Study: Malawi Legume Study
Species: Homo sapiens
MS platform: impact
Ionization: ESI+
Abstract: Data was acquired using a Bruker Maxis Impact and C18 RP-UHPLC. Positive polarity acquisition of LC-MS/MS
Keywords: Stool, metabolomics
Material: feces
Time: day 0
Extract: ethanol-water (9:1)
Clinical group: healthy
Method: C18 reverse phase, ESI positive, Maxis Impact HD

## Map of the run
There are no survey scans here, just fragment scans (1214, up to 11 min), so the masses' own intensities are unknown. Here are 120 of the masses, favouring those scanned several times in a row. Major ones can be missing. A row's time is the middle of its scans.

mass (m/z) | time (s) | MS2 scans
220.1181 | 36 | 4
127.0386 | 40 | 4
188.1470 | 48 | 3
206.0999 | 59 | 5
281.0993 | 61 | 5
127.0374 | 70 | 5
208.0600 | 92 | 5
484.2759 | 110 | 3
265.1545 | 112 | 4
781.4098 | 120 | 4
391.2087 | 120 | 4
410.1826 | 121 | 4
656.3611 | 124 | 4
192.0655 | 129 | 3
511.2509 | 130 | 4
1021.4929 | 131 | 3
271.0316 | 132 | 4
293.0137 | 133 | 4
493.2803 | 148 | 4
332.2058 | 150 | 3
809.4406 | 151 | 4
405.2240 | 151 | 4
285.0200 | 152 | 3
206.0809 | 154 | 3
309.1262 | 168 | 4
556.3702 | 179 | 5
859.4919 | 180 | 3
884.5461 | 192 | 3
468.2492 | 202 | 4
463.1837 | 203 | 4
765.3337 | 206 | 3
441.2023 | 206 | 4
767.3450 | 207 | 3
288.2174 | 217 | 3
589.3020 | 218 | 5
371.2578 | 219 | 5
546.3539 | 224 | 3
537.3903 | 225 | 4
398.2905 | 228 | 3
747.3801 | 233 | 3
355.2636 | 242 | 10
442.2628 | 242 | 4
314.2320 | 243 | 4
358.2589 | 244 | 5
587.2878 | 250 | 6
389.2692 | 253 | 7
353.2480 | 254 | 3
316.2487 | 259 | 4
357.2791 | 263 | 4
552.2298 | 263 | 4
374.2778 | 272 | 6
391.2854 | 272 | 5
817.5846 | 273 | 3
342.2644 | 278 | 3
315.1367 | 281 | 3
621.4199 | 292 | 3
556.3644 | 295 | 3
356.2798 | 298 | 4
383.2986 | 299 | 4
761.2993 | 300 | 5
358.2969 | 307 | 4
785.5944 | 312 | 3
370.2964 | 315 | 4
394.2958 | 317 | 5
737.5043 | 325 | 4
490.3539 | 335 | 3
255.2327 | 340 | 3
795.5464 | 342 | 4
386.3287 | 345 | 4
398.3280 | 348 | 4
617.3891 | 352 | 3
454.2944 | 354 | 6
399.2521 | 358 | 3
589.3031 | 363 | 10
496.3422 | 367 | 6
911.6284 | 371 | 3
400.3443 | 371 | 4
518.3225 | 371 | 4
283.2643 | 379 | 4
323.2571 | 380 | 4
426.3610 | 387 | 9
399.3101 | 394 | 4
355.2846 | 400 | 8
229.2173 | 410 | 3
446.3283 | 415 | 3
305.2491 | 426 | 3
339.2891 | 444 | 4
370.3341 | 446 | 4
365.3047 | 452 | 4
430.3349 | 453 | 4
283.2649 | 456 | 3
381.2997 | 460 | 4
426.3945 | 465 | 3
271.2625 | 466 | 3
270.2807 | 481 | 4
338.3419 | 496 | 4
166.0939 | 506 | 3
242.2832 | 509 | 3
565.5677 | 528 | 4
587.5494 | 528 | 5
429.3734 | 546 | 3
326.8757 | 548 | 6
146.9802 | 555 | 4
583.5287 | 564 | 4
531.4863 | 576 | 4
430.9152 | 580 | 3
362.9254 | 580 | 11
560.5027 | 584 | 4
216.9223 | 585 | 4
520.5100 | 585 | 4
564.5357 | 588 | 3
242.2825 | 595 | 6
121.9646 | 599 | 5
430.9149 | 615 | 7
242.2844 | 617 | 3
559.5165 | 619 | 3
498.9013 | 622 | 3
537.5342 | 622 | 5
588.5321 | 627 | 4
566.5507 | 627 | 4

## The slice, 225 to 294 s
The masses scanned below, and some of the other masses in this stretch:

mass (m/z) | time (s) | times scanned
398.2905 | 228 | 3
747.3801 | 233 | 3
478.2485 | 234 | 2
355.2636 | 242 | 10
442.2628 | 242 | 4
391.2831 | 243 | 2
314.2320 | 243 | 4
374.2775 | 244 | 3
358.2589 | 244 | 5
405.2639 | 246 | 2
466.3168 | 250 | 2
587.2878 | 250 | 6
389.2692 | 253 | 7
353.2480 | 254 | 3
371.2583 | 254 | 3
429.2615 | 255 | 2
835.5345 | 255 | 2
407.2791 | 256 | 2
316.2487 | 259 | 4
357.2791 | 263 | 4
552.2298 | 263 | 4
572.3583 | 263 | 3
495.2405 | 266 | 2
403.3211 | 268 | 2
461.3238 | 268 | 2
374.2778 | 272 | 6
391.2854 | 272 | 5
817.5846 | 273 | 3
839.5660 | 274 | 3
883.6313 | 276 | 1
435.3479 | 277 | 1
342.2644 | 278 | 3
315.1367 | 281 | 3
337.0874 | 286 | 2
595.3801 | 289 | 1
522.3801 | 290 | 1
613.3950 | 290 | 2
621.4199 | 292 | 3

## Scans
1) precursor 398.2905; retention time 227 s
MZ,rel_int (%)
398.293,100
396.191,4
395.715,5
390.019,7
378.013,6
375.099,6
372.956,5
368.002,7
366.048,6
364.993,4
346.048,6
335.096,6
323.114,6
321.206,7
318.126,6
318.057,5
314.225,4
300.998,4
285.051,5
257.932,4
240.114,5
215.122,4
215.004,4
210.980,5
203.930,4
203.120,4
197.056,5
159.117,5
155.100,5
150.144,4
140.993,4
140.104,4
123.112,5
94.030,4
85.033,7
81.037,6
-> Best ion formula, uncertain: C22H40NO5+. This scan alone may not settle the call.

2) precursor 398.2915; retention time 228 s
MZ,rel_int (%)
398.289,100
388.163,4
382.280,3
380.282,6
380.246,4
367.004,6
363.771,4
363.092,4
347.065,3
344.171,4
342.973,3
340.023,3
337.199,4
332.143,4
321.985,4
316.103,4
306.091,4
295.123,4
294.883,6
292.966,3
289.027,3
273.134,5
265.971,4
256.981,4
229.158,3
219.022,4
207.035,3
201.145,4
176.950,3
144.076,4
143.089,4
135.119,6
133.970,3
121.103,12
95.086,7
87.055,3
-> Best ion formula, uncertain: C22H40NO5+.

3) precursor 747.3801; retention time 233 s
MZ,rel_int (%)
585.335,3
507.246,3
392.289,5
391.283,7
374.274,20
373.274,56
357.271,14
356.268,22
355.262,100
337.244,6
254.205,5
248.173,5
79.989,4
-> C36H59O16+; most likely C36H58O16 as [M+H]+. No structure assigned. Class: Steroids and steroid derivatives.
Ranked candidates for C36H58O16 [M+H]+:
- CC(CCC(=O)O)C1CCC2C3C(O)CC4CC(OC5OC(C(=O)O)C(OC6OC(CO)C(O)C(O)C6O)C(O)C5O)CCC4(C)C3CC(O)C12C (in silico): 9%
- CC(CCC(=O)O)C1CCC2C3C(O)CC4CC(OC5OC(C(=O)O)C(O)C(OC6OC(CO)C(O)C(O)C6O)C5O)CCC4(C)C3CC(O)C12C (in silico): 7%
- other: 84%
Assigned peaks:
- m/z 355.262 C24H35O2+
- m/z 373.274 C24H37O3+
- m/z 391.283 C24H39O4+

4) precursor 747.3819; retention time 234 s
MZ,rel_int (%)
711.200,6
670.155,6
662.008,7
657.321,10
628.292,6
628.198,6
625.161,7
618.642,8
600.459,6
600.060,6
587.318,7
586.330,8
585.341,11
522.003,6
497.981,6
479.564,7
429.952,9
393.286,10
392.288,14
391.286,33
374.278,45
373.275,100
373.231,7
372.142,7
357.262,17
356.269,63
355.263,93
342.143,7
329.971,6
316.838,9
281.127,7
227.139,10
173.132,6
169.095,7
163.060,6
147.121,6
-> C36H59O16+; most likely C36H58O16 as [M+H]+. No structure assigned. Class: Steroids and steroid derivatives.
Ranked candidates for C36H58O16 [M+H]+:
- CC(CCC(=O)O)C1CCC2C3C(O)CC4CC(OC5OC(C(=O)O)C(OC6OC(CO)C(O)C(O)C6O)C(O)C5O)CCC4(C)C3CC(O)C12C (in silico): 6%
- CC(CCC(=O)O)C1CCC2C3C(O)CC4CC(OC5OC(C(=O)O)C(O)C(O)C5OC5OC(CO)C(O)C(O)C5O)CCC4(C)C3CC(O)C12C (in silico): 3%
- CC(CCC(=O)O)C1CCC2C3C(O)CC4CC(OC5OC(C(=O)O)C(O)C(OC6OC(CO)C(O)C(O)C6O)C5O)CCC4(C)C3CC(O)C12C (in silico): 3%
- other: 88%
Assigned peaks:
- m/z 163.060 C6H11O5+
- m/z 173.132 C13H17+
- m/z 355.263 C24H35O2+
- m/z 357.262 C20H37O5+
- m/z 373.275 C24H37O3+
- m/z 391.286 C24H39O4+
- m/z 393.286 C20H41O7+
- m/z 585.341 C34H49O8+
- m/z 587.318 C33H47O9+

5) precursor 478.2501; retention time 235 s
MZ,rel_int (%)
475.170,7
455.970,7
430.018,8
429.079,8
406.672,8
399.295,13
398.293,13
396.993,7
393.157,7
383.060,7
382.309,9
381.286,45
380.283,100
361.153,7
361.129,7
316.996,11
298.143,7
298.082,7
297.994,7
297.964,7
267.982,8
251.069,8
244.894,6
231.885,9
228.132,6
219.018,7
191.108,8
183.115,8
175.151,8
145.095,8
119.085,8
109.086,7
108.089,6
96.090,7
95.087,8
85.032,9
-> Precursor loses SO3 to 398.293. Small ions: 119.085 C9H11+. Formula: undetermined. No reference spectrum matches.

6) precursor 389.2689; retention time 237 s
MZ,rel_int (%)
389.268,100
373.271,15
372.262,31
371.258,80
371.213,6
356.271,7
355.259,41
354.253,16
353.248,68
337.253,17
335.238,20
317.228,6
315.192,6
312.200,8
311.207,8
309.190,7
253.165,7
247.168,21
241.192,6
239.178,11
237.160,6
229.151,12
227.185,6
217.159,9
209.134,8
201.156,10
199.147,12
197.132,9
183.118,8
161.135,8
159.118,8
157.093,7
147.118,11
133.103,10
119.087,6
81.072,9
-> Ion formula C24H37O4+; adduct and structure open. Class: Steroids and steroid derivatives.
Assigned peaks:
- m/z 119.087 C9H11+
- m/z 159.118 C12H15+
- m/z 183.118 C14H15+
- m/z 197.132 C15H17+ loss of C9H20O4
- m/z 199.147 C15H19+ loss of C9H18O4
- m/z 209.134 C16H17+
- m/z 217.159 C15H21O+ loss of C9H16O3
- m/z 247.168 C16H23O2+ loss of C8H14O2
- m/z 317.228 C24H29+
- m/z 335.238 C24H31O+ loss of 3 H2O
- m/z 353.248 C24H33O2+ loss of 2 H2O
- m/z 371.258 C24H35O3+ loss of H2O
- m/z 389.268 precursor

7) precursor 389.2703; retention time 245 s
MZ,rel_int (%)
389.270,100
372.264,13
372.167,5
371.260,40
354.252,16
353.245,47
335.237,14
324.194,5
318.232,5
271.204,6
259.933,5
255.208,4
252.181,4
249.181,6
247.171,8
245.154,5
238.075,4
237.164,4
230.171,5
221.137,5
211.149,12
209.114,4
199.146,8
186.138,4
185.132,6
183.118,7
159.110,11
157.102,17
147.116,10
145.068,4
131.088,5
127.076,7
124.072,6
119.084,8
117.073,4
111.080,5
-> Ion formula C24H37O4+; adduct and structure open.
Assigned peaks:
- m/z 111.080 C7H11O+
- m/z 127.076 C7H11O2+
- m/z 147.116 C11H15+
- m/z 157.102 C12H13+
- m/z 183.118 C14H15+
- m/z 185.132 C14H17+
- m/z 211.149 C16H19+ loss of C8H18O4
- m/z 245.154 C16H21O2+ loss of C8H16O2
- m/z 247.171 C16H23O2+ loss of C8H14O2
- m/z 271.204 C19H27O+ loss of C5H10O3
- m/z 335.237 C24H31O+ loss of 3 H2O
- m/z 353.245 C24H33O2+ loss of 2 H2O
- m/z 371.260 C24H35O3+ loss of H2O
- m/z 389.270 precursor

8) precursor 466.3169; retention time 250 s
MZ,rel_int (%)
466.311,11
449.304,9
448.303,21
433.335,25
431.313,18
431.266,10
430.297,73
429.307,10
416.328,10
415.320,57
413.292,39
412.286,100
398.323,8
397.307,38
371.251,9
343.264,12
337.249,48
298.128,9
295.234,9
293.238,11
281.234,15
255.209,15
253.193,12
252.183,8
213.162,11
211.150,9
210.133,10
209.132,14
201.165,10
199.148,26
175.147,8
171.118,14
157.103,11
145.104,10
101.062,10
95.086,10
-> glycocholic acid, CC(CCC(=O)NCC(=O)O)C1CCC2C3C(O)CC4CC(O)CCC4(C)C3CC(O)C12C or a close isomer (C26H43NO6, [M+H]+). Class: Steroids and steroid derivatives.
Ranked candidates for C26H43NO6 [M+H]+:
- glycocholic acid, CC(CCC(=O)NCC(=O)O)C1CCC2C3C(O)CC4CC(O)CCC4(C)C3CC(O)C12C: 20%
- CC(CCC(=O)NCC(=O)O)C1CCC2C3(O)CCC4CC(O)CCC4(C)C3CC(O)C12C: 5%
- other: 75%
Assigned peaks:
- m/z 95.086 C7H11+
- m/z 171.118 C13H15+
- m/z 175.147 C13H19+
- m/z 199.148 C15H19+
- m/z 201.165 C15H21+
- m/z 209.132 C16H17+
- m/z 210.133 C8H20NO5+
- m/z 255.209 C19H27+
- m/z 298.128 C14H20NO6+ loss of C12H24
- m/z 343.264 C23H35O2+ loss of C3H9NO4
- m/z 412.286 C26H38NO3+ loss of 3 H2O
- m/z 430.297 C26H40NO4+ loss of 2 H2O
- m/z 448.303 C26H42NO5+ loss of H2O
- m/z 466.311 precursor

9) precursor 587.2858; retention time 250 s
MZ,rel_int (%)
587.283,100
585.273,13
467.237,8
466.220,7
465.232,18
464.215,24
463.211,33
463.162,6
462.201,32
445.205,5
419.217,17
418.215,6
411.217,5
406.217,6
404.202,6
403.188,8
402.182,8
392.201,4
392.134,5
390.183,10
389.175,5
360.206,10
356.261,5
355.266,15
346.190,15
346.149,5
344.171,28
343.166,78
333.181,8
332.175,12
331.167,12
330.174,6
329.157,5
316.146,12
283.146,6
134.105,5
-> C33H39N4O6+; most likely C33H38N4O6 as [M+H]+. No structure assigned. Class: Tetrapyrroles and derivatives.
Assigned peaks:
- m/z 283.146 C17H19N2O2+
- m/z 316.146 C20H18N3O+
- m/z 332.175 C21H22N3O+
- m/z 333.181 C18H25N2O4+
- m/z 343.166 C19H23N2O4+
- m/z 346.190 C22H24N3O+
- m/z 356.261 C23H34NO2+
- m/z 360.206 C23H26N3O+
- m/z 389.175 C25H25O4+ loss of C8H14N4O2
- m/z 392.201 C28H26NO+ loss of C5H13N3O5
- m/z 402.182 C24H24N3O3+ loss of C9H15NO3
- m/z 404.202 C29H26NO+ loss of C4H13N3O5
- m/z 406.217 C29H28NO+ loss of C4H11N3O5
- m/z 419.217 C22H31N2O6+ loss of C11H8N2
- m/z 445.205 C22H29N4O6+ loss of C11H10
- m/z 462.201 C26H28N3O5+ loss of C7H11NO
- m/z 463.162 C24H23N4O6+ loss of C9H16
- m/z 463.211 C28H31O6+ loss of C5H8N4
- m/z 464.215 C26H30N3O5+ loss of C7H9NO
- m/z 465.232 C29H29N4O2+ loss of C4H10O4
- m/z 467.237 C30H31N2O3+ loss of C3H8N2O3
- m/z 587.283 precursor

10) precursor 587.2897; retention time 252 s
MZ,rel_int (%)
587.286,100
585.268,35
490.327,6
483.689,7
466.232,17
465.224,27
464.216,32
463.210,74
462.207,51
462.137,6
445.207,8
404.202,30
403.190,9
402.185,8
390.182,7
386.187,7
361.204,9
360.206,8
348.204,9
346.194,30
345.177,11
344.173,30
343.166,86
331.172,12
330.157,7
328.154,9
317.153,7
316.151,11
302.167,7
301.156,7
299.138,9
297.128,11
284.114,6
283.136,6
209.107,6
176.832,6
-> C33H39N4O6+; most likely C33H38N4O6 as [M+H]+. No structure assigned. Class: Tetrapyrroles and derivatives.
Assigned peaks:
- m/z 209.107 C14H13N2+
- m/z 284.114 C13H18NO6+
- m/z 297.128 C22H17O+
- m/z 301.156 C17H21N2O3+
- m/z 316.151 C13H22N3O6+
- m/z 317.153 C22H21O2+
- m/z 328.154 C19H22NO4+
- m/z 331.172 C23H23O2+
- m/z 343.166 C19H23N2O4+
- m/z 346.194 C22H24N3O+
- m/z 360.206 C23H26N3O+
- m/z 386.187 C24H24N3O2+
- m/z 390.182 C23H24N3O3+ loss of C10H15NO3
- m/z 402.185 C24H24N3O3+ loss of C9H15NO3
- m/z 403.190 C26H27O4+ loss of C7H12N4O2
- m/z 404.202 C29H26NO+ loss of C4H13N3O5
- m/z 445.207 C22H29N4O6+ loss of C11H10
- m/z 462.207 C31H28NO3+
- m/z 463.210 C28H31O6+ loss of C5H8N4
- m/z 465.224 C28H33O6+ loss of C5H6N4
- m/z 466.232 C26H32N3O5+ loss of C7H7NO
- m/z 587.286 precursor

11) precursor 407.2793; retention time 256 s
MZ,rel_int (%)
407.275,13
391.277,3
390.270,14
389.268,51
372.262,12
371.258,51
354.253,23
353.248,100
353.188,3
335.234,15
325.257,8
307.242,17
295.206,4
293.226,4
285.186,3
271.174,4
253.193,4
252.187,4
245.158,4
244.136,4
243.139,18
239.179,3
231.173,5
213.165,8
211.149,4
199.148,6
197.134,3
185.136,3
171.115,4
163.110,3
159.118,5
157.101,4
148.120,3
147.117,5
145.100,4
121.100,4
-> Tentative: 3-alpha-7-beta-12-keto (C24H38O5, [M+H]+), CC(CCC(=O)O)C1CCC2C3C(O)CC4CC(O)CCC4(C)C3CC(=O)C12C, or a close isomer. Could also be 7-Ketodeoxycholic acid (CC(CCC(=O)O)C1CCC2C3C(=O)CC4CC(O)CCC4(C)C3CC(O)C12C). Class: Lipids and lipid-like molecules / Steroids and steroid derivatives.
Assigned peaks:
- m/z 121.100 C9H13+
- m/z 147.117 C11H15+
- m/z 157.101 C12H13+
- m/z 159.118 C12H15+
- m/z 199.148 C15H19+
- m/z 211.149 C16H19+
- m/z 213.165 C16H21+ loss of C8H18O5
- m/z 295.206 C21H27O+
- m/z 307.242 C23H31+
- m/z 353.248 C24H33O2+ loss of 3 H2O
- m/z 371.258 C24H35O3+ loss of 2 H2O
- m/z 389.268 C24H37O4+ loss of H2O
- m/z 407.275 precursor

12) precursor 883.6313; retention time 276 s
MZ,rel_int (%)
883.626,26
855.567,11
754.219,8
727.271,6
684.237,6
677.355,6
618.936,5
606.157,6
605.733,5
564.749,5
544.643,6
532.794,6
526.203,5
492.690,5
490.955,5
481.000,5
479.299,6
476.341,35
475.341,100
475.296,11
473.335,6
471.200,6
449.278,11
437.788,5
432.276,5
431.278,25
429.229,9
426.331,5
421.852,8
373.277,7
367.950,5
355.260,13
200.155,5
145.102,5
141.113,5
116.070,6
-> Small ions: 145.102 C11H13+, 116.070 C5H10NO2+. Formula: undetermined. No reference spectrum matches.

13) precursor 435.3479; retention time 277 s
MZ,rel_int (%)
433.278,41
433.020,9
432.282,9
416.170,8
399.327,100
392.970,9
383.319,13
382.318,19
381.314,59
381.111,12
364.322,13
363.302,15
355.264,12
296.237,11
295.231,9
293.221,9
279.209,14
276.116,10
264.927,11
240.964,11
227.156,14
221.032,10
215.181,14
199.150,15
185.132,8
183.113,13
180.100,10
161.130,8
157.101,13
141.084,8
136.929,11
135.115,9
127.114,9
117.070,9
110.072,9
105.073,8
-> Ion formula C27H47O4+; adduct and structure open. Class: Steroids and steroid derivatives.
Ranked candidates for C27H46O4 [M+H]+:
- 3beta,7beta-Dihydroxy-5beta-cholestan-26-oic acid, CC(CCCC(C)C1CCC2C3C(O)CC4CC(O)CCC4(C)C3CCC12C)C(=O)O: 19%
- other: 81%
Assigned peaks:
- m/z 117.070 C9H9+
- m/z 157.101 C12H13+
- m/z 185.132 C14H17+
- m/z 215.181 C16H23+
- m/z 355.264 C24H35O2+
- m/z 363.302 C27H39+
- m/z 381.314 C27H41O+ loss of 3 H2O
- m/z 399.327 C27H43O2+ loss of 2 H2O

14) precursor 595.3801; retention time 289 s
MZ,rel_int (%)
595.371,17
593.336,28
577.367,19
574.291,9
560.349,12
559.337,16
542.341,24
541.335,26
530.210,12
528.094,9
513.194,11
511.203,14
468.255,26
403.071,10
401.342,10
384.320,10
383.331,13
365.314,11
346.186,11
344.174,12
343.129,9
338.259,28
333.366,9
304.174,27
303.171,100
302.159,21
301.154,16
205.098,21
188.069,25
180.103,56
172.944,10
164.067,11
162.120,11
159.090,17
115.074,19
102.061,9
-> Best ion formula, uncertain: C33H55O9+. This scan alone may not settle the call. Some main peaks are unassigned, so the spectrum may be mixed.

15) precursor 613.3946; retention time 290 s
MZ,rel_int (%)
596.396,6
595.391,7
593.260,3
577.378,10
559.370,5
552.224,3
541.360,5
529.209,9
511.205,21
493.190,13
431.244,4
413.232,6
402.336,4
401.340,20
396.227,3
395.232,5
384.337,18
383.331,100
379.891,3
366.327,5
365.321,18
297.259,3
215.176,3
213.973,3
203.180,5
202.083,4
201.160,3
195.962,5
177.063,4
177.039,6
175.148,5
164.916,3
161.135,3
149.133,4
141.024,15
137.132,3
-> [M+H]+ of C33H56O10; a weak lead is cholestane-3,7,12,25-tetrol-3-glucuronide, CC(CCCC(C)(C)O)C1CCC2C3C(O)CC4CC(OC5OC(C(=O)O)C(O)C(O)C5O)CCC4(C)C3CC(O)C12C or something close to it.
Ranked candidates for C33H56O10 [M+H]+:
- cholestane-3,7,12,25-tetrol-3-glucuronide, CC(CCCC(C)(C)O)C1CCC2C3C(O)CC4CC(OC5OC(C(=O)O)C(O)C(O)C5O)CCC4(C)C3CC(O)C12C: 19%
- other: 81%
Assigned peaks:
- m/z 175.148 C13H19+
- m/z 177.039 C6H9O6+
- m/z 203.180 C15H23+
- m/z 383.331 C27H43O+
- m/z 401.340 C27H45O2+
- m/z 577.378 C33H53O8+ loss of 2 H2O

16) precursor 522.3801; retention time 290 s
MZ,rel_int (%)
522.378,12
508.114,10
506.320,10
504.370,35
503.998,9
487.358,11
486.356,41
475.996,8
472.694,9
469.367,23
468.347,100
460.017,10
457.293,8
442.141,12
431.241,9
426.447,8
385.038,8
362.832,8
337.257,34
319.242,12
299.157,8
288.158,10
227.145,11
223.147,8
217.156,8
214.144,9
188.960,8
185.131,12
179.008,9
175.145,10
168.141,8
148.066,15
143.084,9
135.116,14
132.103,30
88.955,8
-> C30H52NO6+; most likely C30H51NO6 as [M+H]+. No structure assigned. Class: Steroids and steroid derivatives.
Ranked candidates for C30H51NO6 [M+H]+:
- CCOC(=O)CCCNC(=O)CCC(C)C1CCC2C3C(O)CC4CC(O)CCC4(C)C3CC(O)C12C: 22%
- CC(CCC(=O)NCCCCCC(=O)O)C1CCC2C3C(O)CC4CC(O)CCC4(C)C3CC(O)C12C: 11%
- COC(=O)C(NC(=O)CCC(C)C1CCC2C3C(O)CC4CC(O)CCC4(C)C3CC(O)C12C)C(C)C: 10%
- other: 57%
Assigned peaks:
- m/z 132.103 C6H14NO2+
- m/z 135.116 C10H15+
- m/z 214.144 C11H20NO3+
- m/z 223.147 C17H19+
- m/z 227.145 C16H19O+
- m/z 337.257 C17H37O6+ loss of C13H15N
- m/z 468.347 C30H46NO3+ loss of 3 H2O
- m/z 486.356 C30H48NO4+ loss of 2 H2O
- m/z 504.370 C30H50NO5+ loss of H2O
- m/z 522.378 precursor

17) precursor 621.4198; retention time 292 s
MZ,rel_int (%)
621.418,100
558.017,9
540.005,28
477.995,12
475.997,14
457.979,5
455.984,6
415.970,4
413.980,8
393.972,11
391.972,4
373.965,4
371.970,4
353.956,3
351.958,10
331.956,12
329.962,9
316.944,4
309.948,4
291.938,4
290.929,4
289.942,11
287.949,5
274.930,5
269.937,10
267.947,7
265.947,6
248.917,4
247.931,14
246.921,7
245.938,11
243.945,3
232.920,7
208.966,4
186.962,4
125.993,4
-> Best ion formula, uncertain: C30H62NaO11+. Another ion of the same compound would help confirm this. Some main peaks are unassigned, so the spectrum may be mixed.

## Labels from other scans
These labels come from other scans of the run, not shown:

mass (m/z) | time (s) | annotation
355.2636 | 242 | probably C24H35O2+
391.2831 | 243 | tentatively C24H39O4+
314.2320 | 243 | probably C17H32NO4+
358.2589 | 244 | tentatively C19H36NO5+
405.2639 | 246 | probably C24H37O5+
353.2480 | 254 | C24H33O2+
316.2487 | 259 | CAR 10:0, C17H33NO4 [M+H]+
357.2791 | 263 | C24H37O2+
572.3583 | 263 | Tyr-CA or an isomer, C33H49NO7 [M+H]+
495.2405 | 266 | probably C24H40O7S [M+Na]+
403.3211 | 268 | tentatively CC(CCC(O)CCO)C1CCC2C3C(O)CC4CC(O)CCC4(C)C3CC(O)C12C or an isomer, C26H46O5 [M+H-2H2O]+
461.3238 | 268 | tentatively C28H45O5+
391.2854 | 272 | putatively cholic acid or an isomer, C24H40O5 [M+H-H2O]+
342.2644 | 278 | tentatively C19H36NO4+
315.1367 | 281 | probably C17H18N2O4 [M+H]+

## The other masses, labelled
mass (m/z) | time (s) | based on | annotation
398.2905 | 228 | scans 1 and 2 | tentatively C22H40NO5+
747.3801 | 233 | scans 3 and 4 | probably C36H58O16 [M+H]+
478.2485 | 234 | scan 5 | not assigned
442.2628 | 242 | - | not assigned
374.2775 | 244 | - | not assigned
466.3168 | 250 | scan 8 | glycocholic acid or an isomer, C26H43NO6 [M+H]+
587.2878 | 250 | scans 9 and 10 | probably C33H38N4O6 [M+H]+
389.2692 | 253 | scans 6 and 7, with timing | probably [M+H-H2O]+ of the molecule that gives 407.2791 (tentatively 3-alpha-7-beta-12-keto or an isomer)
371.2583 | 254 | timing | probably [M+H-2H2O]+ of the molecule that gives 407.2791 (tentatively 3-alpha-7-beta-12-keto or an isomer)
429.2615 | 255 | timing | probably [M+Na]+ of the molecule that gives 407.2791 (tentatively 3-alpha-7-beta-12-keto or an isomer)
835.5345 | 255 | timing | probably [2M+Na]+ of the molecule that gives 407.2791 (tentatively 3-alpha-7-beta-12-keto or an isomer)
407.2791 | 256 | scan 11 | tentatively 3-alpha-7-beta-12-keto or an isomer, C24H38O5 [M+H]+
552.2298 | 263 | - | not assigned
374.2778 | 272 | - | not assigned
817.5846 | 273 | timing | probably [2M+H]+ of the molecule that gives 391.2854 (putatively cholic acid or an isomer)
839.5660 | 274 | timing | probably [2M+Na]+ of the molecule that gives 391.2854 (putatively cholic acid or an isomer)
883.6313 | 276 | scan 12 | not assigned
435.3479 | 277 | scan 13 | C27H47O4+
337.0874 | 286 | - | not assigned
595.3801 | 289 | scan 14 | tentatively C33H55O9+ (the spectrum may be mixed)
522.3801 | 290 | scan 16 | probably C30H51NO6 [M+H]+
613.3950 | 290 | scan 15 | tentatively cholestane-3,7,12,25-tetrol-3-glucuronide or an isomer, C33H56O10 [M+H]+
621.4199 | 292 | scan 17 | tentatively C30H62NaO11+ (the spectrum may be mixed)

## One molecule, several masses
- At 256 s, 5 masses probably come from one molecule, tentatively 3-alpha-7-beta-12-keto or an isomer (C24H38O5): 407.2791 [M+H]+, 429.2615 [M+Na]+, 389.2692 [M+H-H2O]+, 371.2583 [M+H-2H2O]+ and 835.5345 [2M+Na]+.
- At 272 s, 3 masses probably come from one molecule, putatively cholic acid or an isomer (C24H40O5): 391.2854 [M+H-H2O]+, 817.5846 [2M+H]+ and 839.5660 [2M+Na]+.